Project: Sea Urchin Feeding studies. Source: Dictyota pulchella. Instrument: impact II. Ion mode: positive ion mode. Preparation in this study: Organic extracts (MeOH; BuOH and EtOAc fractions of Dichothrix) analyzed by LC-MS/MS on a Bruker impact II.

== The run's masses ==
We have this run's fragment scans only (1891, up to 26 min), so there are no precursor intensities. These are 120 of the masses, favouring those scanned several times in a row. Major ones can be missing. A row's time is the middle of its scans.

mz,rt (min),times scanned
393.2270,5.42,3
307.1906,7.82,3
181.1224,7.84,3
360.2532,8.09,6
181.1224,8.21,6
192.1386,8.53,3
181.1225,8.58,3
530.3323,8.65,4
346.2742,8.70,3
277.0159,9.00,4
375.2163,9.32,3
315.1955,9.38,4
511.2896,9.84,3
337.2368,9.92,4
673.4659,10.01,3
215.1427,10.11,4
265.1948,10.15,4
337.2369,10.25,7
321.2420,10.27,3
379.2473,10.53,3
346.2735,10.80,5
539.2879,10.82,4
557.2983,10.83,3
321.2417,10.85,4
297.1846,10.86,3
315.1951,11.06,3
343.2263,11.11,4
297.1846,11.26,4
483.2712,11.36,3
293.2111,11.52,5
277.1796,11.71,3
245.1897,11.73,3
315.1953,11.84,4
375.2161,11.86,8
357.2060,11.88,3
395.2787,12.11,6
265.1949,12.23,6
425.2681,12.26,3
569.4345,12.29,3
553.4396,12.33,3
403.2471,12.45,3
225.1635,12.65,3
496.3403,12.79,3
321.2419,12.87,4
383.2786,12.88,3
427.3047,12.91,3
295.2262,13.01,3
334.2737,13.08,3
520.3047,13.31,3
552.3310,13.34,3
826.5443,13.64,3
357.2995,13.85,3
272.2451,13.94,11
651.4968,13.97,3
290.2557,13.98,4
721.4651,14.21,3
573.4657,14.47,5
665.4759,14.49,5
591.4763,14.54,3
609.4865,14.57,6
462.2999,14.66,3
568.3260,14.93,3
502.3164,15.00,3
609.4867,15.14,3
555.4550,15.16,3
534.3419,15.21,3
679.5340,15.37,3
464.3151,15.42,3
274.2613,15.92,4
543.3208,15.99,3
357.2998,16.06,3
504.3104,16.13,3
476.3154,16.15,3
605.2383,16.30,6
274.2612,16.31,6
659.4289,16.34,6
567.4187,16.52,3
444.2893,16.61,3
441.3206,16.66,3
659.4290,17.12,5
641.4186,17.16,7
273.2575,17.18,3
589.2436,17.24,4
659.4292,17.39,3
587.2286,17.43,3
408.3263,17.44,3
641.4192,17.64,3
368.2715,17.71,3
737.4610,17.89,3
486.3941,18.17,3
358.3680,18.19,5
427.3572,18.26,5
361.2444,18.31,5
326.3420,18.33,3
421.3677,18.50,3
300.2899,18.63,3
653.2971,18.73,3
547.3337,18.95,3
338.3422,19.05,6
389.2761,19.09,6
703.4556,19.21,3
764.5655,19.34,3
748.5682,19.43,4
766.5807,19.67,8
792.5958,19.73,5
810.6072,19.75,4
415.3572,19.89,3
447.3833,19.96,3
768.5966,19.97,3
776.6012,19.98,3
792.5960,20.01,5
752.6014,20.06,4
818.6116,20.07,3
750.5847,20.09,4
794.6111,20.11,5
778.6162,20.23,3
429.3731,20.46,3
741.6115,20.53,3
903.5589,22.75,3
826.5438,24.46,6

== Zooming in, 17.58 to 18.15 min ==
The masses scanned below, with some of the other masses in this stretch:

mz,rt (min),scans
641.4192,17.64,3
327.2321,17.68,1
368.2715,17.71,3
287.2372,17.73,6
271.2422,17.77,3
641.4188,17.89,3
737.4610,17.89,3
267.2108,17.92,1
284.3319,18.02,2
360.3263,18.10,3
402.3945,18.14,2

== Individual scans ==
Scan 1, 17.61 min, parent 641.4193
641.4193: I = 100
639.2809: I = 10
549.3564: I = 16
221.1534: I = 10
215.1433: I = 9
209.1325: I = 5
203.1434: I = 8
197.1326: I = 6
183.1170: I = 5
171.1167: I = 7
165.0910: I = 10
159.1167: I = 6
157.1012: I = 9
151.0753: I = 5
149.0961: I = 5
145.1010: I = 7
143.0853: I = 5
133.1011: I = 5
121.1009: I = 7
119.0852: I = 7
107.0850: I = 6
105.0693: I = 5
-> Ion formula C42H57O5+; adduct and structure open. Class: Prenol lipids.
Peaks:
  641.4193: C42H57O5+ (precursor)
  549.3564: C35H49O5+
  221.1534: C14H21O2+
  215.1433: C15H19O+
  209.1325: C16H17+
  203.1434: C14H19O+
  165.0910: C10H13O2+
  151.0753: C9H11O2+
  149.0961: C10H13O+
  143.0853: C11H11+
  119.0852: C9H11+
  107.0850: C8H11+
  105.0693: C8H9+
Possible structures for C42H58O6 [M+H-H2O]+ (probability):
  Fucoxanthin, CC(=O)OC1CC(C)(C)C(=C=CC(C)=CC=CC(C)=CC=CC=C(C)C=CC=C(C)C(=O)CC23OC2(C)CC(O)CC3(C)C)C(C)(O)C1, p=23%
  not listed, p=77%

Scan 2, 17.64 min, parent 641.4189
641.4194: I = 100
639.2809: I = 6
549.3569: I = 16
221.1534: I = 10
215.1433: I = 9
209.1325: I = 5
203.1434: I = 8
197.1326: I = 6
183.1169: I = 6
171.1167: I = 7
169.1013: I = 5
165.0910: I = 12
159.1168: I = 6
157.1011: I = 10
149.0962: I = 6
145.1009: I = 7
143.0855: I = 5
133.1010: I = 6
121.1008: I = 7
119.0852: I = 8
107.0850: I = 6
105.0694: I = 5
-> Ion formula C42H57O5+; adduct and structure open. Class: Prenol lipids.
Peaks:
  641.4194: C42H57O5+ (precursor)
  549.3569: C35H49O5+
  221.1534: C14H21O2+
  215.1433: C15H19O+
  209.1325: C16H17+
  203.1434: C14H19O+
  165.0910: C10H13O2+
  149.0962: C10H13O+
  143.0855: C11H11+
  119.0852: C9H11+
  107.0850: C8H11+
  105.0694: C8H9+
Possible structures for C42H58O6 [M+H-H2O]+ (probability):
  Fucoxanthin, CC(=O)OC1CC(C)(C)C(=C=CC(C)=CC=CC(C)=CC=CC=C(C)C=CC=C(C)C(=O)CC23OC2(C)CC(O)CC3(C)C)C(C)(O)C1, p=23%
  not listed, p=77%

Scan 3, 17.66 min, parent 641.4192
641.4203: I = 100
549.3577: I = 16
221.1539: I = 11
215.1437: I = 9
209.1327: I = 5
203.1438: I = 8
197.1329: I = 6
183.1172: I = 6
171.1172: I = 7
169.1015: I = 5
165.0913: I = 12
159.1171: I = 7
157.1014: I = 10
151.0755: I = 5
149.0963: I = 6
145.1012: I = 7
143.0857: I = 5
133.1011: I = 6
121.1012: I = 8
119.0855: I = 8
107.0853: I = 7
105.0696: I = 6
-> Ion formula C42H57O5+; adduct and structure open.
Peaks:
  641.4203: C42H57O5+ (precursor)
  549.3577: C35H49O5+
  221.1539: C14H21O2+
  209.1327: C16H17+
  165.0913: C10H13O2+
  151.0755: C9H11O2+
  149.0963: C10H13O+
  143.0857: C11H11+
  119.0855: C9H11+
  107.0853: C8H11+
  105.0696: C8H9+
Possible structures for C42H58O6 [M+H-H2O]+ (probability):
  Fucoxanthin, CC(=O)OC1CC(C)(C)C(=C=CC(C)=CC=CC(C)=CC=CC=C(C)C=CC=C(C)C(=O)CC23OC2(C)CC(O)CC3(C)C)C(C)(O)C1, p=23%
  not listed, p=77%

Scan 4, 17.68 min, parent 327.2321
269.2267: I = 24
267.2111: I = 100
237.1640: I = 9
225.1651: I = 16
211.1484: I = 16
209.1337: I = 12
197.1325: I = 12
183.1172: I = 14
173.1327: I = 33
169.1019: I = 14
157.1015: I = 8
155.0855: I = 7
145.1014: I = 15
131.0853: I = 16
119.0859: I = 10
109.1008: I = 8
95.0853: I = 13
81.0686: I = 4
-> Ion formula C22H31O2+; adduct and structure open.
Peaks:
  269.2267: C20H29+
  267.2111: C20H27+
  237.1640: C18H21+
  155.0855: C12H11+
  119.0859: C9H11+
  109.1008: C8H13+
  95.0853: C7H11+

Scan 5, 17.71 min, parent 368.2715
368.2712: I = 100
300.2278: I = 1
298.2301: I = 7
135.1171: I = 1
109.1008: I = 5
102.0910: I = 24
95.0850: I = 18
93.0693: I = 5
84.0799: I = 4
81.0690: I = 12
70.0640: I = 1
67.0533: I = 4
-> Fragments with one fitting formula: 109.1008 C8H13+, 102.0910 C5H12NO+, 95.0850 C7H11+, 93.0693 C7H9+, 84.0799 C5H10N+, 81.0690 C6H9+, 67.0533 C5H7+.

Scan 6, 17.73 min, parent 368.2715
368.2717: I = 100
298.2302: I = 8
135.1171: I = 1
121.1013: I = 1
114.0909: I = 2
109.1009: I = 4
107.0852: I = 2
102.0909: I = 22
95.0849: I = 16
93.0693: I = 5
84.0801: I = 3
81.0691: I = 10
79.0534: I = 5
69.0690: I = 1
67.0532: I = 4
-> Fragments with one fitting formula: 114.0909 C6H12NO+, 109.1009 C8H13+, 107.0852 C8H11+, 102.0909 C5H12NO+, 95.0849 C7H11+, 93.0693 C7H9+, 84.0801 C5H10N+, 81.0691 C6H9+, 79.0534 C6H7+.

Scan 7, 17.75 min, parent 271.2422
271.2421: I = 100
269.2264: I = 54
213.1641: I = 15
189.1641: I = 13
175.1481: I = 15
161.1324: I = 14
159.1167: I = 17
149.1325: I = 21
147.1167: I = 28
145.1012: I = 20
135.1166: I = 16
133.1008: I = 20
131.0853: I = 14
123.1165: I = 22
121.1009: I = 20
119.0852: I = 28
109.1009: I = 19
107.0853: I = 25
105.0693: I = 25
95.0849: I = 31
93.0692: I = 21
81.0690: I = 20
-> Ion formula C20H31+; adduct and structure open.
Peaks:
  271.2421: C20H31+ (precursor)
  213.1641: C16H21+
  189.1641: C14H21+
  175.1481: C13H19+
  161.1324: C12H17+
  149.1325: C11H17+
  123.1165: C9H15+
  119.0852: C9H11+
  109.1009: C8H13+
  107.0853: C8H11+
  105.0693: C8H9+
  95.0849: C7H11+
  93.0692: C7H9+
  81.0690: C6H9+

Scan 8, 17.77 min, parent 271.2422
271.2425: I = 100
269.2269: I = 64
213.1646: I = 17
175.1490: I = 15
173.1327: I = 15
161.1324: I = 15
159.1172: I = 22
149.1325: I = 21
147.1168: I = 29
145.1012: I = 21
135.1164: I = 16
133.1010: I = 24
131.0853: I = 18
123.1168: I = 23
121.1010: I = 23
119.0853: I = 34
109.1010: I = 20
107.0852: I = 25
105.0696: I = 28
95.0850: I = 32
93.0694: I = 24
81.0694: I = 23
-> Ion formula C20H31+; adduct and structure open.
Peaks:
  271.2425: C20H31+ (precursor)
  161.1324: C12H17+
  149.1325: C11H17+
  123.1168: C9H15+
  119.0853: C9H11+
  109.1010: C8H13+
  107.0852: C8H11+
  105.0696: C8H9+
  95.0850: C7H11+
  93.0694: C7H9+
  81.0694: C6H9+

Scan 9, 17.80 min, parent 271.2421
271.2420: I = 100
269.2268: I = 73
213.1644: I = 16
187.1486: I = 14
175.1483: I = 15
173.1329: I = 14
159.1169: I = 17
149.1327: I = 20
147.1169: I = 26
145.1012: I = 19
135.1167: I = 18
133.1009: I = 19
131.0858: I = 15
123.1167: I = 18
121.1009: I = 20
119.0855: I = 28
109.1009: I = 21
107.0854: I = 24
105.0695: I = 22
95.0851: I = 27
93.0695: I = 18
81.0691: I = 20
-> Ion formula C20H31+; adduct and structure open.
Peaks:
  271.2420: C20H31+ (precursor)
  175.1483: C13H19+
  149.1327: C11H17+
  123.1167: C9H15+
  119.0855: C9H11+
  109.1009: C8H13+
  107.0854: C8H11+
  105.0695: C8H9+
  95.0851: C7H11+
  93.0695: C7H9+
  81.0691: C6H9+

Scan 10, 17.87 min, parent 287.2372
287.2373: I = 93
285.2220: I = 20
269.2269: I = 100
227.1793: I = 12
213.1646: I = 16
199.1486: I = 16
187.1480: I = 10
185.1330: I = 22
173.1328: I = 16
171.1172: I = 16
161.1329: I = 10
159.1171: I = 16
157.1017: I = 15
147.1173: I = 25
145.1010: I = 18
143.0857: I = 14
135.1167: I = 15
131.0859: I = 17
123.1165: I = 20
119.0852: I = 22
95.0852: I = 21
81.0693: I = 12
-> Ion formula C20H31O+; adduct and structure open.
Peaks:
  287.2373: C20H31O+ (precursor)
  227.1793: C17H23+
  199.1486: C15H19+
  187.1480: C14H19+
  161.1329: C12H17+
  143.0857: C11H11+
  123.1165: C9H15+
  119.0852: C9H11+
  95.0852: C7H11+
  81.0693: C6H9+

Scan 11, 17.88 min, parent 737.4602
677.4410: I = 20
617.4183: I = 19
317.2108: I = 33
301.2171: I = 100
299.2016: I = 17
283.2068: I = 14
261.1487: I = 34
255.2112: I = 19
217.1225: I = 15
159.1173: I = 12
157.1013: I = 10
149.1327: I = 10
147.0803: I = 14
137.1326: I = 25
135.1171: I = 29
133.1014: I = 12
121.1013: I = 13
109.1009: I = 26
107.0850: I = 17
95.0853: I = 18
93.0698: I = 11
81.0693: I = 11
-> Fragments with one fitting formula: 149.1327 C11H17+, 137.1326 C10H17+, 109.1009 C8H13+, 107.0850 C8H11+, 95.0853 C7H11+, 93.0698 C7H9+, 81.0693 C6H9+.

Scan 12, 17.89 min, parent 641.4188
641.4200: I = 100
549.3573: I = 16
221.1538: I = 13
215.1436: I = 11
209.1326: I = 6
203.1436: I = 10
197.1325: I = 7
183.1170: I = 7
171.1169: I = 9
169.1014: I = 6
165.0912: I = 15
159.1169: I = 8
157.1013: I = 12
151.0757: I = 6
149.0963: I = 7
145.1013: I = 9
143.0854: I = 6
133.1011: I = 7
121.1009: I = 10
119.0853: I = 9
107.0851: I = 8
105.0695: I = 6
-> Ion formula C42H57O5+; adduct and structure open. Class: Prenol lipids.
Peaks:
  641.4200: C42H57O5+ (precursor)
  549.3573: C35H49O5+
  221.1538: C14H21O2+
  209.1326: C16H17+
  165.0912: C10H13O2+
  151.0757: C9H11O2+
  149.0963: C10H13O+
  143.0854: C11H11+
  119.0853: C9H11+
  107.0851: C8H11+
  105.0695: C8H9+
Possible structures for C42H58O6 [M+H-H2O]+ (probability):
  Fucoxanthin, CC(=O)OC1CC(C)(C)C(=C=CC(C)=CC=CC(C)=CC=CC=C(C)C=CC=C(C)C(=O)CC23OC2(C)CC(O)CC3(C)C)C(C)(O)C1, p=23%
  not listed, p=77%

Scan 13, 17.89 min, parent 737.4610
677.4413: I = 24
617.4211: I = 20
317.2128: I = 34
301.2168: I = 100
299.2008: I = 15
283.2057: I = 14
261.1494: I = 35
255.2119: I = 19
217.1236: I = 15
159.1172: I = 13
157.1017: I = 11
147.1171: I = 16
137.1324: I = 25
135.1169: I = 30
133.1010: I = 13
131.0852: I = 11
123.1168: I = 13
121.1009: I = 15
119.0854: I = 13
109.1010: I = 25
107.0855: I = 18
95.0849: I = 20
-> Fragments with one fitting formula: 137.1324 C10H17+, 123.1168 C9H15+, 119.0854 C9H11+, 109.1010 C8H13+, 107.0855 C8H11+, 95.0849 C7H11+.

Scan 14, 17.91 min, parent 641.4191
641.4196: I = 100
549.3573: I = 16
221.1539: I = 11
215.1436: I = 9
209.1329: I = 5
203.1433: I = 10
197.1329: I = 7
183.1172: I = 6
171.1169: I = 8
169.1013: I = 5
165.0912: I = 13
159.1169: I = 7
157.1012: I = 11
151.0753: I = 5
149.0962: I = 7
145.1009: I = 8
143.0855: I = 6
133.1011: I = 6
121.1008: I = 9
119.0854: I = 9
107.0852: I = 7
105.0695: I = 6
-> Ion formula C42H57O5+; adduct and structure open. Class: Prenol lipids.
Peaks:
  641.4196: C42H57O5+ (precursor)
  549.3573: C35H49O5+
  221.1539: C14H21O2+
  209.1329: C16H17+
  203.1433: C14H19O+
  165.0912: C10H13O2+
  151.0753: C9H11O2+
  149.0962: C10H13O+
  143.0855: C11H11+
  119.0854: C9H11+
  107.0852: C8H11+
  105.0695: C8H9+
Possible structures for C42H58O6 [M+H-H2O]+ (probability):
  Fucoxanthin, CC(=O)OC1CC(C)(C)C(=C=CC(C)=CC=CC(C)=CC=CC=C(C)C=CC=C(C)C(=O)CC23OC2(C)CC(O)CC3(C)C)C(C)(O)C1, p=23%
  not listed, p=77%

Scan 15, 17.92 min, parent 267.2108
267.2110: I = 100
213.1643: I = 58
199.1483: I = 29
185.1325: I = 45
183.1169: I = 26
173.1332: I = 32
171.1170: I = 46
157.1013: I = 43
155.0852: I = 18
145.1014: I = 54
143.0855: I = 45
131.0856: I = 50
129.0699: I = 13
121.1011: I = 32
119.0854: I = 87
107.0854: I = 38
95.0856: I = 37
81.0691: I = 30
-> Ion formula C20H27+; adduct and structure open.
Peaks:
  267.2110: C20H27+ (precursor)
  199.1483: C15H19+
  155.0852: C12H11+
  143.0855: C11H11+
  129.0699: C10H9+
  119.0854: C9H11+
  107.0854: C8H11+
  95.0856: C7H11+
  81.0691: C6H9+

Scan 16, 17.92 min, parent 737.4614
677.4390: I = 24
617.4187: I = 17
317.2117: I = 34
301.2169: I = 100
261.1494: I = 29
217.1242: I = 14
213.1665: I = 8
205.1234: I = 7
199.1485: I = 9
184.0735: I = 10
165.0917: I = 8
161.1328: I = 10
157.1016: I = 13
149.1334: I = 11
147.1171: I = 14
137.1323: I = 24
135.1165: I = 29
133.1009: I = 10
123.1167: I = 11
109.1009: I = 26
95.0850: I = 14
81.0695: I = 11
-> Precursor loses C2H4O2 to 677.4390. Fragments with one fitting formula: 161.1328 C12H17+, 137.1323 C10H17+, 123.1167 C9H15+, 109.1009 C8H13+, 95.0850 C7H11+, 81.0695 C6H9+.

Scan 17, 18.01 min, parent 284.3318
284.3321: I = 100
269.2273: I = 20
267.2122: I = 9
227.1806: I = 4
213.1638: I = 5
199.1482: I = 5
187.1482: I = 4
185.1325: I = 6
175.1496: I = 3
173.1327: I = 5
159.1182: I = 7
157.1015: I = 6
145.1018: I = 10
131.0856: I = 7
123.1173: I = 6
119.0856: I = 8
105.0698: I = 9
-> Not annotated.

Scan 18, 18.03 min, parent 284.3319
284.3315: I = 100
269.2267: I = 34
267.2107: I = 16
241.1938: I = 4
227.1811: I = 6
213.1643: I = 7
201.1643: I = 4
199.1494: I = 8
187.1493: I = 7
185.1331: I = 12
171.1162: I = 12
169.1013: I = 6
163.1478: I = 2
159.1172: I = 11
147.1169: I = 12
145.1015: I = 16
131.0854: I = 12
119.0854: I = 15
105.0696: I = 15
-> No confident match or formula.

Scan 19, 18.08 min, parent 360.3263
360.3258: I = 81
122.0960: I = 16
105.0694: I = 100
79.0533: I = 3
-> C24H42NO+; most likely C24H41NO as [M+H]+. No structure assigned. Class: Fatty Acyls.
Peaks:
  360.3258: C24H42NO+ (precursor)
  122.0960: C8H12N+
  105.0694: C8H9+

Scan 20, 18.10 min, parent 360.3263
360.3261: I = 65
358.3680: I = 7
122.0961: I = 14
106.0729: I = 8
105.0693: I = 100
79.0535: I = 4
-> [M+H]+ of C24H41NO; probably C16 0 N-Acyl 2-phenylethylamine, CCCCCCCCCCCCCCCC(=O)NCCc1ccccc1 or a near isomer. Class: Fatty Acyls.
Peaks:
  360.3261: C24H42NO+ (precursor)
  122.0961: C8H12N+
  105.0693: C8H9+

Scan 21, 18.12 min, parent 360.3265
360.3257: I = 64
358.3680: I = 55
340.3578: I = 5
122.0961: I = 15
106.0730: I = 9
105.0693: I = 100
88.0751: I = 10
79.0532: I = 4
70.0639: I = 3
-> [M+H]+ of C24H41NO; probably C16 0 N-Acyl 2-phenylethylamine, CCCCCCCCCCCCCCCC(=O)NCCc1ccccc1 or a near isomer.
Peaks:
  360.3257: C24H42NO+ (precursor)
  122.0961: C8H12N+
  105.0693: C8H9+
  88.0751: C4H10NO+

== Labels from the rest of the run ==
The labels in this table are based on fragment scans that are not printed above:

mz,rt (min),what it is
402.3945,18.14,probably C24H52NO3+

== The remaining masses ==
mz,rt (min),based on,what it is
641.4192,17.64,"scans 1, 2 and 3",C42H57O5+
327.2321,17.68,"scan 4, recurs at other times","C22H31O2+ (perhaps background, or a peak's tail)"
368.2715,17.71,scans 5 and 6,unassigned
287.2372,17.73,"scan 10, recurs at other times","C20H31O+ (perhaps background, or a peak's tail)"
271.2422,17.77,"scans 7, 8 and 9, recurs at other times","C20H31+ (perhaps background, or a peak's tail)"
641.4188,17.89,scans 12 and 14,C42H57O5+
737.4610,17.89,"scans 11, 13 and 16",unassigned
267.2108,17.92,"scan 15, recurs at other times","C20H27+ (perhaps background, or a peak's tail)"
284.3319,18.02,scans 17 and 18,unassigned
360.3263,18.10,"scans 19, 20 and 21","likely C16 0 N-Acyl 2-phenylethylamine or an isomer, C24H41NO [M+H]+"